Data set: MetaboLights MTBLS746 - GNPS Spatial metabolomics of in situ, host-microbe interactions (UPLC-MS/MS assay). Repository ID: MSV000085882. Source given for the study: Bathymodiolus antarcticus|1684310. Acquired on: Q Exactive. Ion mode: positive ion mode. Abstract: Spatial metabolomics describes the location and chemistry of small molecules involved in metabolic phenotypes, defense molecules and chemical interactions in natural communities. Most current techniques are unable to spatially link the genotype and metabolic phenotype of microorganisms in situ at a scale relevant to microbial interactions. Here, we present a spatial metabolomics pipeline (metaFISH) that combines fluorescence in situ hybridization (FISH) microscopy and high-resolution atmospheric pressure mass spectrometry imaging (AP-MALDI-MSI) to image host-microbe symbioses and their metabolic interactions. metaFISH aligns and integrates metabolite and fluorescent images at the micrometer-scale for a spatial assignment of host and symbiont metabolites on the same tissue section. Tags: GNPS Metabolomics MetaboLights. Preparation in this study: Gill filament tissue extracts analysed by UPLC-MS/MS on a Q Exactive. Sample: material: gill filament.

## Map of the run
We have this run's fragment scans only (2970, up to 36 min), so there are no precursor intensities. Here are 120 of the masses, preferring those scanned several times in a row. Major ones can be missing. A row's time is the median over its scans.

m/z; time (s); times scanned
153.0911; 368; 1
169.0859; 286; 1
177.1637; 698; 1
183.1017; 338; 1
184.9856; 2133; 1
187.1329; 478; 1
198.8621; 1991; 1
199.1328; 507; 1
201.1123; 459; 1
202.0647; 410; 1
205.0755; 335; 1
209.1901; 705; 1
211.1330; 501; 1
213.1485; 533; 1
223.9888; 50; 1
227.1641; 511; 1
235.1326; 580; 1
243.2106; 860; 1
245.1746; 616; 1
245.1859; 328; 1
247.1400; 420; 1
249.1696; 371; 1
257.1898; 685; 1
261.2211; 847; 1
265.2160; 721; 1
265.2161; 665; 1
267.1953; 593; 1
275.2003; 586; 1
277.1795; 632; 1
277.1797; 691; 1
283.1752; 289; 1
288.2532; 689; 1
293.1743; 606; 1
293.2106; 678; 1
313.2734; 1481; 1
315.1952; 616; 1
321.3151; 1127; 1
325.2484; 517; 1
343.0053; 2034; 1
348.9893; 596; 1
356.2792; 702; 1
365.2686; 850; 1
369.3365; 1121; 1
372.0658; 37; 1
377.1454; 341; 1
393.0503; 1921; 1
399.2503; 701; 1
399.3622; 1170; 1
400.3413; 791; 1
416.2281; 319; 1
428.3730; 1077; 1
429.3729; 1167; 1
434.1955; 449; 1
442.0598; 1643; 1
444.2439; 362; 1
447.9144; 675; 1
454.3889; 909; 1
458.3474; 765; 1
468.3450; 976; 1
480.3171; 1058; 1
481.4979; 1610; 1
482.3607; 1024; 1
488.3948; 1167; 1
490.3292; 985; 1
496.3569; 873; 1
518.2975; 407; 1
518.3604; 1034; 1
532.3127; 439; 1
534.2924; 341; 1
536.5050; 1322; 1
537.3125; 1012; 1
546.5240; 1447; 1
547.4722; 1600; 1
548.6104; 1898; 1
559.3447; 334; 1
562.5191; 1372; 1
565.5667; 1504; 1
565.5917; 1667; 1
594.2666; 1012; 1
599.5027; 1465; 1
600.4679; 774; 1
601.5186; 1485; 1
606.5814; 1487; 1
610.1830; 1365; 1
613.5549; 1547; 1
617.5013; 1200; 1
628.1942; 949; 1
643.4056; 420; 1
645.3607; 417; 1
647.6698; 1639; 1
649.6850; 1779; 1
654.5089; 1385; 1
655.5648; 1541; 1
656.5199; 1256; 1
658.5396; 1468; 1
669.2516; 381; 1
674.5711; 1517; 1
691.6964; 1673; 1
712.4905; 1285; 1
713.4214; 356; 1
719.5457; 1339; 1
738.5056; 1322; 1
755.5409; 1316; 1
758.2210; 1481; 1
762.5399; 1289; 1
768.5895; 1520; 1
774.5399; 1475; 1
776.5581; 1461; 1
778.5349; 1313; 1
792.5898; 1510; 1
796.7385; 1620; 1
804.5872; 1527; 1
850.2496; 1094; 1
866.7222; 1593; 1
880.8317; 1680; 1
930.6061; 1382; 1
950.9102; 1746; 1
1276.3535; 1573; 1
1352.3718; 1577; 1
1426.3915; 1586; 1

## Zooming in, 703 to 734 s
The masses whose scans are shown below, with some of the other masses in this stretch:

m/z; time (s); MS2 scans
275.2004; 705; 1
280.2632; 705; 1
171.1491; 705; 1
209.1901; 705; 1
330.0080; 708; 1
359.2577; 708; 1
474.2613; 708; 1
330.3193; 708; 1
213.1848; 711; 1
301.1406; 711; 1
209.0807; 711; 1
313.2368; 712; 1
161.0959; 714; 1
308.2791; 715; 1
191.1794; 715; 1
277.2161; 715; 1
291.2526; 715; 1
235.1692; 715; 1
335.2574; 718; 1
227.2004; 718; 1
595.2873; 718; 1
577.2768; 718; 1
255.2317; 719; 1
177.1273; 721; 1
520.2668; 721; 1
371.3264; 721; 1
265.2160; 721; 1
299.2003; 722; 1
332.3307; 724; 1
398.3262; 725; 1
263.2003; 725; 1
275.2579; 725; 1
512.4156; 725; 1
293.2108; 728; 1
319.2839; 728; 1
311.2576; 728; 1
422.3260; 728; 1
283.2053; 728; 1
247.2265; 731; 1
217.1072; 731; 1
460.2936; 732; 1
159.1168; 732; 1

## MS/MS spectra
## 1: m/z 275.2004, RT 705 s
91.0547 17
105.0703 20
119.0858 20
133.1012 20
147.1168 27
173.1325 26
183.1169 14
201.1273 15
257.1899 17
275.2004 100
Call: Ion formula C18H27O2+; adduct and structure open. (p = 1.00).
Peak formulas, by exact mass: 275.2004 C18H27O2+ precursor; 257.1899 C18H25O+ (loss of H2O); 201.1273 C14H17O+ (loss of C4H10O); 173.1325 C13H17+; 147.1168 C11H15+; 133.1012 C10H13+; 119.0858 C9H11+; 105.0703 C8H9+; 91.0547 C7H7+

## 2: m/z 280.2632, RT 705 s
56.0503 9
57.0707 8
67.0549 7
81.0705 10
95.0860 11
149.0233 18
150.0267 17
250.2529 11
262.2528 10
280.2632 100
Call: Best ion formula, uncertain: C18H34NO+. (p = 0.63).
Peak formulas, by exact mass: 280.2632 C18H34NO+ precursor; 262.2528 C18H32N+ (loss of H2O); 250.2529 C17H32N+ (loss of CH2O); 95.0860 C7H11+; 81.0705 C6H9+; 67.0549 C5H7+; 57.0707 C4H9+; 56.0503 C3H6N+

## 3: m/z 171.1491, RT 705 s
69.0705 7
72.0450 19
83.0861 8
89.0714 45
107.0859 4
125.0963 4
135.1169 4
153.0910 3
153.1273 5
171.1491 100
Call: Tentatively 3-Cyclohexyl-1,1-dimethylurea, CN(C)C(=O)NC1CCCCC1 or a related isomer (C9H18N2O, [M+H]+). (p = 0.55).
Peak formulas, by exact mass: 171.1491 C9H19N2O+ precursor; 125.0963 C8H13O+ (loss of CH6N2); 107.0859 C8H11+; 89.0714 C3H9N2O+ (loss of C6H10); 83.0861 C6H11+ (loss of C3H8N2O); 72.0450 C3H6NO+ (loss of C6H13N); 69.0705 C5H9+
Structure candidates for C9H18N2O [M+H]+, most likely first: 3-Cyclohexyl-1,1-dimethylurea, CN(C)C(=O)NC1CCCCC1, p=0.30; other, p=0.70

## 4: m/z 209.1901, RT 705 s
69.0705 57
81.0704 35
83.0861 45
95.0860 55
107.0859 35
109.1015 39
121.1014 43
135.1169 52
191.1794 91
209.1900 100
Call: Lipid FA 14:1 (C14H26O2, [M+H-H2O]+), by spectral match.
Peak formulas, by exact mass: 209.1900 C14H25O+ precursor; 191.1794 C14H23+ (loss of H2O); 135.1169 C10H15+ (loss of C4H10O); 121.1014 C9H13+ (loss of C5H12O); 109.1015 C8H13+; 107.0859 C8H11+; 95.0860 C7H11+; 83.0861 C6H11+; 81.0704 C6H9+

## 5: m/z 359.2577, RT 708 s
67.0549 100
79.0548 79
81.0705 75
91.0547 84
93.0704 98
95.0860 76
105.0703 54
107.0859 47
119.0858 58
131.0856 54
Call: Ion formula C23H35O3+; adduct and structure open. (p = 1.00).
Peak formulas, by exact mass: 131.0856 C10H11+; 119.0858 C9H11+; 107.0859 C8H11+; 105.0703 C8H9+; 95.0860 C7H11+; 93.0704 C7H9+; 91.0547 C7H7+; 81.0705 C6H9+; 79.0548 C6H7+; 67.0549 C5H7+

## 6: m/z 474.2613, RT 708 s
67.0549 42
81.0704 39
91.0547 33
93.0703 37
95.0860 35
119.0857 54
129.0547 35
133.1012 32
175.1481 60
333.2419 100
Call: lysophosphatidylethanolamine; LPE 18:4; C23H40NO7P; [M+H]+.
Peak formulas, by exact mass: 175.1481 C13H19+; 133.1012 C10H13+; 129.0547 C6H9O3+; 119.0857 C9H11+; 95.0860 C7H11+; 93.0703 C7H9+; 91.0547 C7H7+; 81.0704 C6H9+; 67.0549 C5H7+

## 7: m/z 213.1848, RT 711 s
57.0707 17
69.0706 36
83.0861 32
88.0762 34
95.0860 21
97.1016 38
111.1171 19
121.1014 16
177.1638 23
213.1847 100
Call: Ion formula C13H25O2+; adduct and structure open. (p = 0.99).
Peak formulas, by exact mass: 213.1847 C13H25O2+ precursor; 177.1638 C13H21+ (loss of 2 H2O); 111.1171 C8H15+; 97.1016 C7H13+; 95.0860 C7H11+; 83.0861 C6H11+; 69.0706 C5H9+; 57.0707 C4H9+

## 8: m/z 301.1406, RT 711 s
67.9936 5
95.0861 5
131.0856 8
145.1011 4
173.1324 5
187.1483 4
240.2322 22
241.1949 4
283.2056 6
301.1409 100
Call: Best ion formula, uncertain: C16H22NaO4+.

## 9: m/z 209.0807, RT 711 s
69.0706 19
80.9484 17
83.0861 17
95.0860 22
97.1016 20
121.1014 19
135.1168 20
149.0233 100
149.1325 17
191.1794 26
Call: C11H13O4+; most likely C11H12O4 as [M+H]+. No structure assigned. (p = 0.94).
Peak formulas, by exact mass: 149.0233 C8H5O3+ (loss of C3H8O); 121.1014 C9H13+ (loss of C2O4); 95.0860 C7H11+; 69.0706 C5H9+

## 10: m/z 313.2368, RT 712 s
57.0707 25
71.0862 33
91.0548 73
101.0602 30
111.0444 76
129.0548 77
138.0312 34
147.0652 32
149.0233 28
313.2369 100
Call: Best ion formula, uncertain: C18H33O4+. (p = 0.53).
Peak formulas, by exact mass: 313.2369 C18H33O4+ precursor; 147.0652 C6H11O4+; 129.0548 C6H9O3+; 111.0444 C6H7O2+; 101.0602 C5H9O2+; 91.0548 C7H7+; 71.0862 C5H11+; 57.0707 C4H9+

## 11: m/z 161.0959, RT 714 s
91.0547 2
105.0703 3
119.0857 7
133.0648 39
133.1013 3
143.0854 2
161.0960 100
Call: Ion formula C11H13O+; adduct and structure open. (p = 1.00).
Peak formulas, by exact mass: 161.0960 C11H13O+ precursor; 143.0854 C11H11+ (loss of H2O); 133.1013 C10H13+ (loss of CO); 133.0648 C9H9O+ (loss of C2H4); 119.0857 C9H11+ (loss of C2H2O); 105.0703 C8H9+ (loss of C3H4O); 91.0547 C7H7+ (loss of C4H6O)

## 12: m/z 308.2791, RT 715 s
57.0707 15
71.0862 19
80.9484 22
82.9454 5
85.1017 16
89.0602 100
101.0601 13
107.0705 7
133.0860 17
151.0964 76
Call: C16H38NO4+; most likely C16H34O4 as [M+NH4]+. No structure assigned. (p = 0.95).
Peak formulas, by exact mass: 151.0964 C6H15O4+; 107.0705 C4H11O3+; 101.0601 C5H9O2+; 85.1017 C6H13+; 71.0862 C5H11+; 57.0707 C4H9+
Structure candidates for C16H34O4 [M+NH4]+, most likely first: 2-[2-(2-decoxyethoxy)ethoxy]ethanol, CCCCCCCCCCOCCOCCOCCO, p=0.49; 2-[2-[2-(8-methylnonoxy)ethoxy]ethoxy]ethanol, CC(C)CCCCCCCOCCOCCOCCO, p=0.14; 2-[2-[2-(3-methylnonoxy)ethoxy]ethoxy]ethanol, CCCCCCC(C)CCOCCOCCOCCO, p=0.06; 2-[2-[2-(7-methylnonoxy)ethoxy]ethoxy]ethanol, CCC(C)CCCCCCOCCOCCOCCO, p=0.04; other, p=0.27

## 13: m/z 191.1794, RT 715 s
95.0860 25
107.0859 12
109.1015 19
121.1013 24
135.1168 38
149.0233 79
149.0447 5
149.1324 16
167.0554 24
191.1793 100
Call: Ion formula C14H23+; adduct and structure open. (p = 1.00).
Peak formulas, by exact mass: 191.1793 C14H23+ precursor; 149.1324 C11H17+ (loss of C3H6); 135.1168 C10H15+ (loss of C4H8); 121.1013 C9H13+ (loss of C5H10); 109.1015 C8H13+ (loss of C6H10); 107.0859 C8H11+ (loss of C6H12); 95.0860 C7H11+ (loss of C7H12)

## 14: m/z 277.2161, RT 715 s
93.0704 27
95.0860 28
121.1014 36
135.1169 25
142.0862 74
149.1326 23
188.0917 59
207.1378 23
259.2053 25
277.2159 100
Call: Ion formula C18H29O2+; adduct and structure open. (p = 1.00).
Peak formulas, by exact mass: 277.2159 C18H29O2+ precursor; 207.1378 C13H19O2+ (loss of C5H10); 149.1326 C11H17+; 135.1169 C10H15+; 121.1014 C9H13+; 95.0860 C7H11+; 93.0704 C7H9+

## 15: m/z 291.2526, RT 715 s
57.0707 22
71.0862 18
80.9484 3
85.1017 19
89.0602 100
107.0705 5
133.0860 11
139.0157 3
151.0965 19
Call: Elutes with scan 12, and the two masses fit one molecule, C16H34O4, as [M+NH4]+ there and [M+H]+ here. Tentatively 2-[2-(2-decoxyethoxy)ethoxy]ethanol, CCCCCCCCCCOCCOCCOCCO or a related isomer (C16H34O4, [M+H]+). (p = 0.53).
Peak formulas, by exact mass: 151.0965 C6H15O4+; 107.0705 C4H11O3+; 85.1017 C6H13+; 71.0862 C5H11+; 57.0707 C4H9+

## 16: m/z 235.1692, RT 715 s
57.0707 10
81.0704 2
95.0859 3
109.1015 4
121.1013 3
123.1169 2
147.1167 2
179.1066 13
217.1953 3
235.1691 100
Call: C15H23O2+; most likely C15H22O2 as [M+H]+. No structure assigned. (p = 0.97).
Peak formulas, by exact mass: 235.1691 C15H23O2+ precursor; 179.1066 C11H15O2+ (loss of C4H8); 147.1167 C11H15+ (loss of C4H8O2); 123.1169 C9H15+; 121.1013 C9H13+; 109.1015 C8H13+; 95.0859 C7H11+; 81.0704 C6H9+; 57.0707 C4H9+
Structure candidates for C15H22O2 [M+H]+, most likely first: 3,5-Ditert-butyl-4-hydroxybenzaldehyde, CC(C)(C)c1cc(C=O)cc(C(C)(C)C)c1O, p=0.11; 3,5-Di-tert-butylsalicylaldehyde, CC(C)(C)c1cc(C=O)c(O)c(C(C)(C)C)c1, p=0.11; 3,5-Di-tert-butylbenzoic acid, CC(C)(C)c1cc(C(=O)O)cc(C(C)(C)C)c1, p=0.04; other, p=0.74

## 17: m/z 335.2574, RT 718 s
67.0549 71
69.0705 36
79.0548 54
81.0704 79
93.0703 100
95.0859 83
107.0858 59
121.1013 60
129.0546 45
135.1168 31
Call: Tentatively the lipid MG 18:3 (C21H36O4, [M+H-H2O]+). (p = 0.67).
Peak formulas, by exact mass: 135.1168 C10H15+; 129.0546 C6H9O3+; 121.1013 C9H13+; 107.0858 C8H11+; 95.0859 C7H11+; 93.0703 C7H9+; 81.0704 C6H9+; 79.0548 C6H7+; 69.0705 C5H9+; 67.0549 C5H7+

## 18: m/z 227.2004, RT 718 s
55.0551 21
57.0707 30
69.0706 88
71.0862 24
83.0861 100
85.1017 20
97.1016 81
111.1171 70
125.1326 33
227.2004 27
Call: C14H27O2+; most likely C14H26O2 as [M+H]+. No structure assigned. (p = 0.88).
Peak formulas, by exact mass: 227.2004 C14H27O2+ precursor; 125.1326 C9H17+; 111.1171 C8H15+; 97.1016 C7H13+; 85.1017 C6H13+; 83.0861 C6H11+; 71.0862 C5H11+; 69.0706 C5H9+; 57.0707 C4H9+; 55.0551 C4H7+

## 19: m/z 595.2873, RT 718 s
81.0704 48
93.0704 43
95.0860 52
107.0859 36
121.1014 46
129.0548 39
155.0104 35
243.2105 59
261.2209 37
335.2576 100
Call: Best ion formula, uncertain: C27H48O12P+. This ion alone may not settle the call. (p = 0.77).
Peak formulas, by exact mass: 243.2105 C18H27+; 155.0104 C3H8O5P+; 129.0548 C6H9O3+; 121.1014 C9H13+; 107.0859 C8H11+; 95.0860 C7H11+; 93.0704 C7H9+; 81.0704 C6H9+

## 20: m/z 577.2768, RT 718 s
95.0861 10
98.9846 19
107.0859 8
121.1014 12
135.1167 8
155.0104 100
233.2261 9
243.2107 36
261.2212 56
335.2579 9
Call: Best ion formula, uncertain: C27H46O11P+. (p = 0.78).
Peak formulas, by exact mass: 261.2212 C18H29O+; 243.2107 C18H27+; 233.2261 C17H29+; 155.0104 C3H8O5P+; 135.1167 C10H15+; 121.1014 C9H13+; 107.0859 C8H11+; 98.9846 H4O4P+; 95.0861 C7H11+

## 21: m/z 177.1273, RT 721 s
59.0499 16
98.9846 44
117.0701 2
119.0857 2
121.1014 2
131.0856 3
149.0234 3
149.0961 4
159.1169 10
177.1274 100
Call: Ion formula C12H17O+; adduct and structure open.

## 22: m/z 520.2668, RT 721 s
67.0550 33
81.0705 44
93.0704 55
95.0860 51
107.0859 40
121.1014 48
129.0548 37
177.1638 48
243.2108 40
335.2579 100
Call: By mass alone: 129.0548 C6H9O3+, 121.1014 C9H13+, 107.0859 C8H11+, 95.0860 C7H11+, 93.0704 C7H9+, 81.0705 C6H9+. No formula scored well. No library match.

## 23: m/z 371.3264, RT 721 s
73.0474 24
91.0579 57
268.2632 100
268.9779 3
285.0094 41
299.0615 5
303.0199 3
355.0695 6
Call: Likely siloxane background ion. (p = 0.95)

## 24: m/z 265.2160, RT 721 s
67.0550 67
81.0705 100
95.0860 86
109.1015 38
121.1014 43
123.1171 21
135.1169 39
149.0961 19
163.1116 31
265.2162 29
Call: Ion formula C17H29O2+; adduct and structure open. (p = 1.00).
Peak formulas, by exact mass: 265.2162 C17H29O2+ precursor; 163.1116 C11H15O+; 149.0961 C10H13O+; 135.1169 C10H15+; 123.1171 C9H15+; 121.1014 C9H13+; 109.1015 C8H13+; 95.0860 C7H11+; 81.0705 C6H9+; 67.0550 C5H7+

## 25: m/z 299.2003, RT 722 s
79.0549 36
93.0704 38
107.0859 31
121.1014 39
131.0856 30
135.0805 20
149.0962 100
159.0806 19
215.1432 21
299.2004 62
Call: Ion formula C20H27O2+; adduct and structure open. (p = 0.99).
Peak formulas, by exact mass: 299.2004 C20H27O2+ precursor; 215.1432 C15H19O+ (loss of C5H8O); 159.0806 C11H11O+; 149.0962 C10H13O+; 135.0805 C9H11O+; 131.0856 C10H11+; 121.1014 C9H13+; 107.0859 C8H11+; 93.0704 C7H9+; 79.0549 C6H7+

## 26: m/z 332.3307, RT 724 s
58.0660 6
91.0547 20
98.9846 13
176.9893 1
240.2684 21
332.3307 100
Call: Benzyl-dimethyl-tetradecylammonium, CCCCCCCCCCCCCC[N+](C)(C)Cc1ccccc1 or a close isomer (C23H42N, [M]+). (p = 0.97).
Peak formulas, by exact mass: 332.3307 C23H42N+ precursor; 240.2684 C16H34N+ (loss of C7H8); 91.0547 C7H7+; 58.0660 C3H8N+

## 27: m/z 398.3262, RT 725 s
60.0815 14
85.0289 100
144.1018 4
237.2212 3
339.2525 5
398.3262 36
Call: Ion formula C23H44NO4+; adduct and structure open. (p = 1.00).
Peak formulas, by exact mass: 398.3262 C23H44NO4+ precursor; 144.1018 C7H14NO2+; 85.0289 C4H5O2+; 60.0815 C3H10N+

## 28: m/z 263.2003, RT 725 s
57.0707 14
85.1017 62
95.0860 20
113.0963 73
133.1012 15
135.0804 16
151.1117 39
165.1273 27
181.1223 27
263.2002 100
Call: Ion formula C17H27O2+; adduct and structure open. (p = 0.98).
Peak formulas, by exact mass: 263.2002 C17H27O2+ precursor; 181.1223 C11H17O2+ (loss of C6H10); 165.1273 C11H17O+ (loss of C6H10O); 151.1117 C10H15O+; 135.0804 C9H11O+; 133.1012 C10H13+; 113.0963 C7H13O+; 95.0860 C7H11+; 85.1017 C6H13+; 57.0707 C4H9+

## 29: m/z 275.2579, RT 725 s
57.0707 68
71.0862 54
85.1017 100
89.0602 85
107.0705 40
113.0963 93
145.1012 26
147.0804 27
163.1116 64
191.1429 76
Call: [M+H]+ of C16H34O3; probably 2-(2-dodecoxyethoxy)ethanol, CCCCCCCCCCCCOCCOCCO or a near isomer. (p = 0.73).
Peak formulas, by exact mass: 113.0963 C7H13O+; 107.0705 C4H11O3+; 85.1017 C6H13+; 71.0862 C5H11+; 57.0707 C4H9+

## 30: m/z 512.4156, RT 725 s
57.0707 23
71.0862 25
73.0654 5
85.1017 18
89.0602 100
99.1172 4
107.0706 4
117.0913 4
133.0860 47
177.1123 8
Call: Tentatively Dodecylheptaglycol, CCCCCCCCCCCCOCCOCCOCCOCCOCCOCCOCCO or a related isomer (C26H54O8, [M+NH4]+). (p = 0.52).
Peak formulas, by exact mass: 177.1123 C8H17O4+; 133.0860 C6H13O3+; 117.0913 C6H13O2+; 99.1172 C7H15+; 89.0602 C4H9O2+; 85.1017 C6H13+; 73.0654 C4H9O+; 71.0862 C5H11+; 57.0707 C4H9+
Structure candidates for C26H54O8 [M+NH4]+, most likely first: Dodecylheptaglycol, CCCCCCCCCCCCOCCOCCOCCOCCOCCOCCOCCO, p=0.33; other, p=0.67

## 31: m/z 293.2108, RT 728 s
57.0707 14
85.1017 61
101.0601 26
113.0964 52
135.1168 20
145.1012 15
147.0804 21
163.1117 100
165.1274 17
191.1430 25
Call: Ion formula C18H29O3+; adduct and structure open. May be an in-source fragment. (p = 1.00).
Peak formulas, by exact mass: 191.1430 C13H19O+; 165.1274 C11H17O+; 163.1117 C11H15O+; 147.0804 C10H11O+; 145.1012 C11H13+; 135.1168 C10H15+; 113.0964 C7H13O+; 101.0601 C5H9O2+; 85.1017 C6H13+; 57.0707 C4H9+

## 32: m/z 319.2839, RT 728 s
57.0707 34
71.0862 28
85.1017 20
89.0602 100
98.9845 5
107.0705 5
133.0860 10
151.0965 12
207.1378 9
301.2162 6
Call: C18H39O4+; most likely C18H38O4 as [M+H]+. No structure assigned. (p = 0.97).
Peak formulas, by exact mass: 151.0965 C6H15O4+; 107.0705 C4H11O3+; 85.1017 C6H13+; 71.0862 C5H11+; 57.0707 C4H9+

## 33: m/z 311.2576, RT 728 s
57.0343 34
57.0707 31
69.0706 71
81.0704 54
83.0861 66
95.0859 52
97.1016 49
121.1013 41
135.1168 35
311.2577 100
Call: C19H35O3+; most likely C19H36O4 as [M+H-H2O]+. No structure assigned. (p = 0.89).
Peak formulas, by exact mass: 311.2577 C19H35O3+ precursor; 135.1168 C10H15+; 121.1013 C9H13+; 97.1016 C7H13+; 95.0859 C7H11+; 83.0861 C6H11+; 81.0704 C6H9+; 69.0706 C5H9+; 57.0707 C4H9+; 57.0343 C3H5O+

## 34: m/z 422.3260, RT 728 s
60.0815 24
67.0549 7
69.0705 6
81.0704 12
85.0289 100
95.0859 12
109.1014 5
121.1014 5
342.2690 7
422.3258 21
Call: Ion formula C25H44NO4+; adduct and structure open. (p = 1.00).
Peak formulas, by exact mass: 422.3258 C25H44NO4+ precursor; 121.1014 C9H13+; 109.1014 C8H13+; 95.0859 C7H11+; 85.0289 C4H5O2+; 81.0704 C6H9+; 69.0705 C5H9+; 67.0549 C5H7+; 60.0815 C3H10N+

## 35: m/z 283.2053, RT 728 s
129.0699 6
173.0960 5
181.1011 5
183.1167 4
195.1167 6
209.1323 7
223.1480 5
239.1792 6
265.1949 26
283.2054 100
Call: Ion formula C20H27O+; adduct and structure open. (p = 0.99).
Peak formulas, by exact mass: 283.2054 C20H27O+ precursor; 265.1949 C20H25+ (loss of H2O); 239.1792 C18H23+ (loss of C2H4O); 223.1480 C17H19+ (loss of C3H8O); 209.1323 C16H17+ (loss of C4H10O); 195.1167 C15H15+ (loss of C5H12O); 183.1167 C14H15+; 181.1011 C14H13+; 173.0960 C12H13O+; 129.0699 C10H9+

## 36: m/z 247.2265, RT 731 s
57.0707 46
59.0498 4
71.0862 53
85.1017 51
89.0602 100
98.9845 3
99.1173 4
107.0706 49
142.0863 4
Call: Tentatively 2-(2-decoxyethoxy)ethanol, CCCCCCCCCCOCCOCCO or a related isomer (C14H30O3, [M+H]+). (p = 0.69).
Peak formulas, by exact mass: 107.0706 C4H11O3+; 85.1017 C6H13+; 71.0862 C5H11+; 59.0498 C3H7O+; 57.0707 C4H9+

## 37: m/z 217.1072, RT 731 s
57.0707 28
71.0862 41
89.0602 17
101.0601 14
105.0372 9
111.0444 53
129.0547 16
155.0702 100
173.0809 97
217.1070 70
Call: Tentatively Lactone G (AA-DEG), O=C1CCCCC(=O)OCCOCCO1 or a related isomer (C10H16O5, [M+H]+). (p = 0.60).
Peak formulas, by exact mass: 217.1070 C10H17O5+ precursor; 173.0809 C8H13O4+ (loss of C2H4O); 155.0702 C8H11O3+ (loss of C2H6O2); 129.0547 C6H9O3+ (loss of C4H8O2); 111.0444 C6H7O2+; 101.0601 C5H9O2+; 89.0602 C4H9O2+; 71.0862 C5H11+; 57.0707 C4H9+
Structure candidates for C10H16O5 [M+H]+, most likely first: Lactone G (AA-DEG), O=C1CCCCC(=O)OCCOCCO1, p=0.30; other, p=0.70

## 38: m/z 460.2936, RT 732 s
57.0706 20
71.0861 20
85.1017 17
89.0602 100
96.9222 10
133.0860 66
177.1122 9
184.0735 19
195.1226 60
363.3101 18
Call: Tentatively CCCCCCCCCCCCOCCOCCOCCOCCOS(=O)(=O)O or a related isomer (C20H42O8S, [M+NH4]+). (p = 0.66). Class: Organic sulfuric acids and derivatives.
Peak formulas, by exact mass: 195.1226 C8H19O5+; 177.1122 C8H17O4+; 133.0860 C6H13O3+; 89.0602 C4H9O2+; 85.1017 C6H13+; 71.0861 C5H11+; 57.0706 C4H9+

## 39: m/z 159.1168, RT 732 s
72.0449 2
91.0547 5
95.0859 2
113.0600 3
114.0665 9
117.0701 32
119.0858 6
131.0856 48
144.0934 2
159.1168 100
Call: Ion formula C12H15+; adduct and structure open. (p = 0.97).
Peak formulas, by exact mass: 159.1168 C12H15+ precursor; 131.0856 C10H11+ (loss of C2H4); 119.0858 C9H11+ (loss of C3H4); 117.0701 C9H9+ (loss of C3H6); 95.0859 C7H11+ (loss of C5H4); 91.0547 C7H7+ (loss of C5H8)

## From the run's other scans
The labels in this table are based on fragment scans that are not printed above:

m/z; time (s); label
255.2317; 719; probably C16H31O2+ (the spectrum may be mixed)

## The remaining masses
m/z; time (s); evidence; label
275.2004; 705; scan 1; C18H27O2+
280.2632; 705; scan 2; tentatively C18H34NO+
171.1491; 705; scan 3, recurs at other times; tentatively 3-Cyclohexyl-1,1-dimethylurea or an isomer, C9H18N2O [M+H]+ (perhaps background, or a peak's tail)
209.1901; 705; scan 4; putatively FA 14:1, C14H26O2 [M+H-H2O]+
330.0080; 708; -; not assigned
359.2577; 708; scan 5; C23H35O3+
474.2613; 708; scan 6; LPE 18:4, C23H40NO7P [M+H]+
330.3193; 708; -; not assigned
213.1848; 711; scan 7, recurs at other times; C13H25O2+ (perhaps background, or a peak's tail)
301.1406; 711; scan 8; tentatively C16H22NaO4+
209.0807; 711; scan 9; probably C11H12O4 [M+H]+
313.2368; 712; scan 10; tentatively C18H33O4+
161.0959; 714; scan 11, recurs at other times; C11H13O+ (perhaps background, or a peak's tail)
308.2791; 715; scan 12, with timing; probably [M+NH4]+ of the molecule that gives 291.2526 (tentatively 2-[2-(2-decoxyethoxy)ethoxy]ethanol or an isomer), usually a lab contaminant
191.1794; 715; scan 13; C14H23+
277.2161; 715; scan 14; C18H29O2+
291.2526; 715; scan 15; tentatively 2-[2-(2-decoxyethoxy)ethoxy]ethanol or an isomer, C16H34O4 [M+H]+, usually a lab contaminant
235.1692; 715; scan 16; probably C15H22O2 [M+H]+
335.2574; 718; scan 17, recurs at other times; tentatively MG 18:3, C21H36O4 [M+H-H2O]+ (perhaps background, or a peak's tail)
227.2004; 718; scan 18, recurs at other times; probably C14H26O2 [M+H]+ (perhaps background, or a peak's tail)
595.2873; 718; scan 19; tentatively C27H48O12P+
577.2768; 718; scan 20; tentatively C27H46O11P+
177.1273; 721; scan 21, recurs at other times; probably C12H17O+ (perhaps background, or a peak's tail)
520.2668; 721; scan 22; not assigned
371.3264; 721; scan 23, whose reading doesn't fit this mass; not assigned
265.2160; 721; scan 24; C17H29O2+
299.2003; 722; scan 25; C20H27O2+
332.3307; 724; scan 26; Benzyl-dimethyl-tetradecylammonium or an isomer, C23H42N [M]+, usually a lab contaminant
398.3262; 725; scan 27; C23H44NO4+
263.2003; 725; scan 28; C17H27O2+
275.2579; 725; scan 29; likely 2-(2-dodecoxyethoxy)ethanol or an isomer, C16H34O3 [M+H]+, usually a lab contaminant
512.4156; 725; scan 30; tentatively Dodecylheptaglycol or an isomer, C26H54O8 [M+NH4]+, usually a lab contaminant
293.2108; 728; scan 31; C18H29O3+
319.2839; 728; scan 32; probably C18H38O4 [M+H]+
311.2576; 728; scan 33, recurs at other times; probably C19H36O4 [M+H-H2O]+ (perhaps background, or a peak's tail)
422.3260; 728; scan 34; C25H44NO4+
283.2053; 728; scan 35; C20H27O+
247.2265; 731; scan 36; tentatively 2-(2-decoxyethoxy)ethanol or an isomer, C14H30O3 [M+H]+, usually a lab contaminant
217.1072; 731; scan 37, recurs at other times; tentatively Lactone G (AA-DEG) or an isomer, C10H16O5 [M+H]+, usually a lab contaminant (perhaps background, or a peak's tail)
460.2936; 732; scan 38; tentatively CCCCCCCCCCCCOCCOCCOCCOCCOS(=O)(=O)O or an isomer, C20H42O8S [M+NH4]+, usually a lab contaminant
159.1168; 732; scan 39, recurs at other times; C12H15+ (perhaps background, or a peak's tail)

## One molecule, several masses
- At 715 s, 2 masses probably come from one molecule, tentatively 2-[2-(2-decoxyethoxy)ethoxy]ethanol or an isomer (C16H34O4), usually a lab contaminant: 291.2526 [M+H]+ and 308.2791 [M+NH4]+.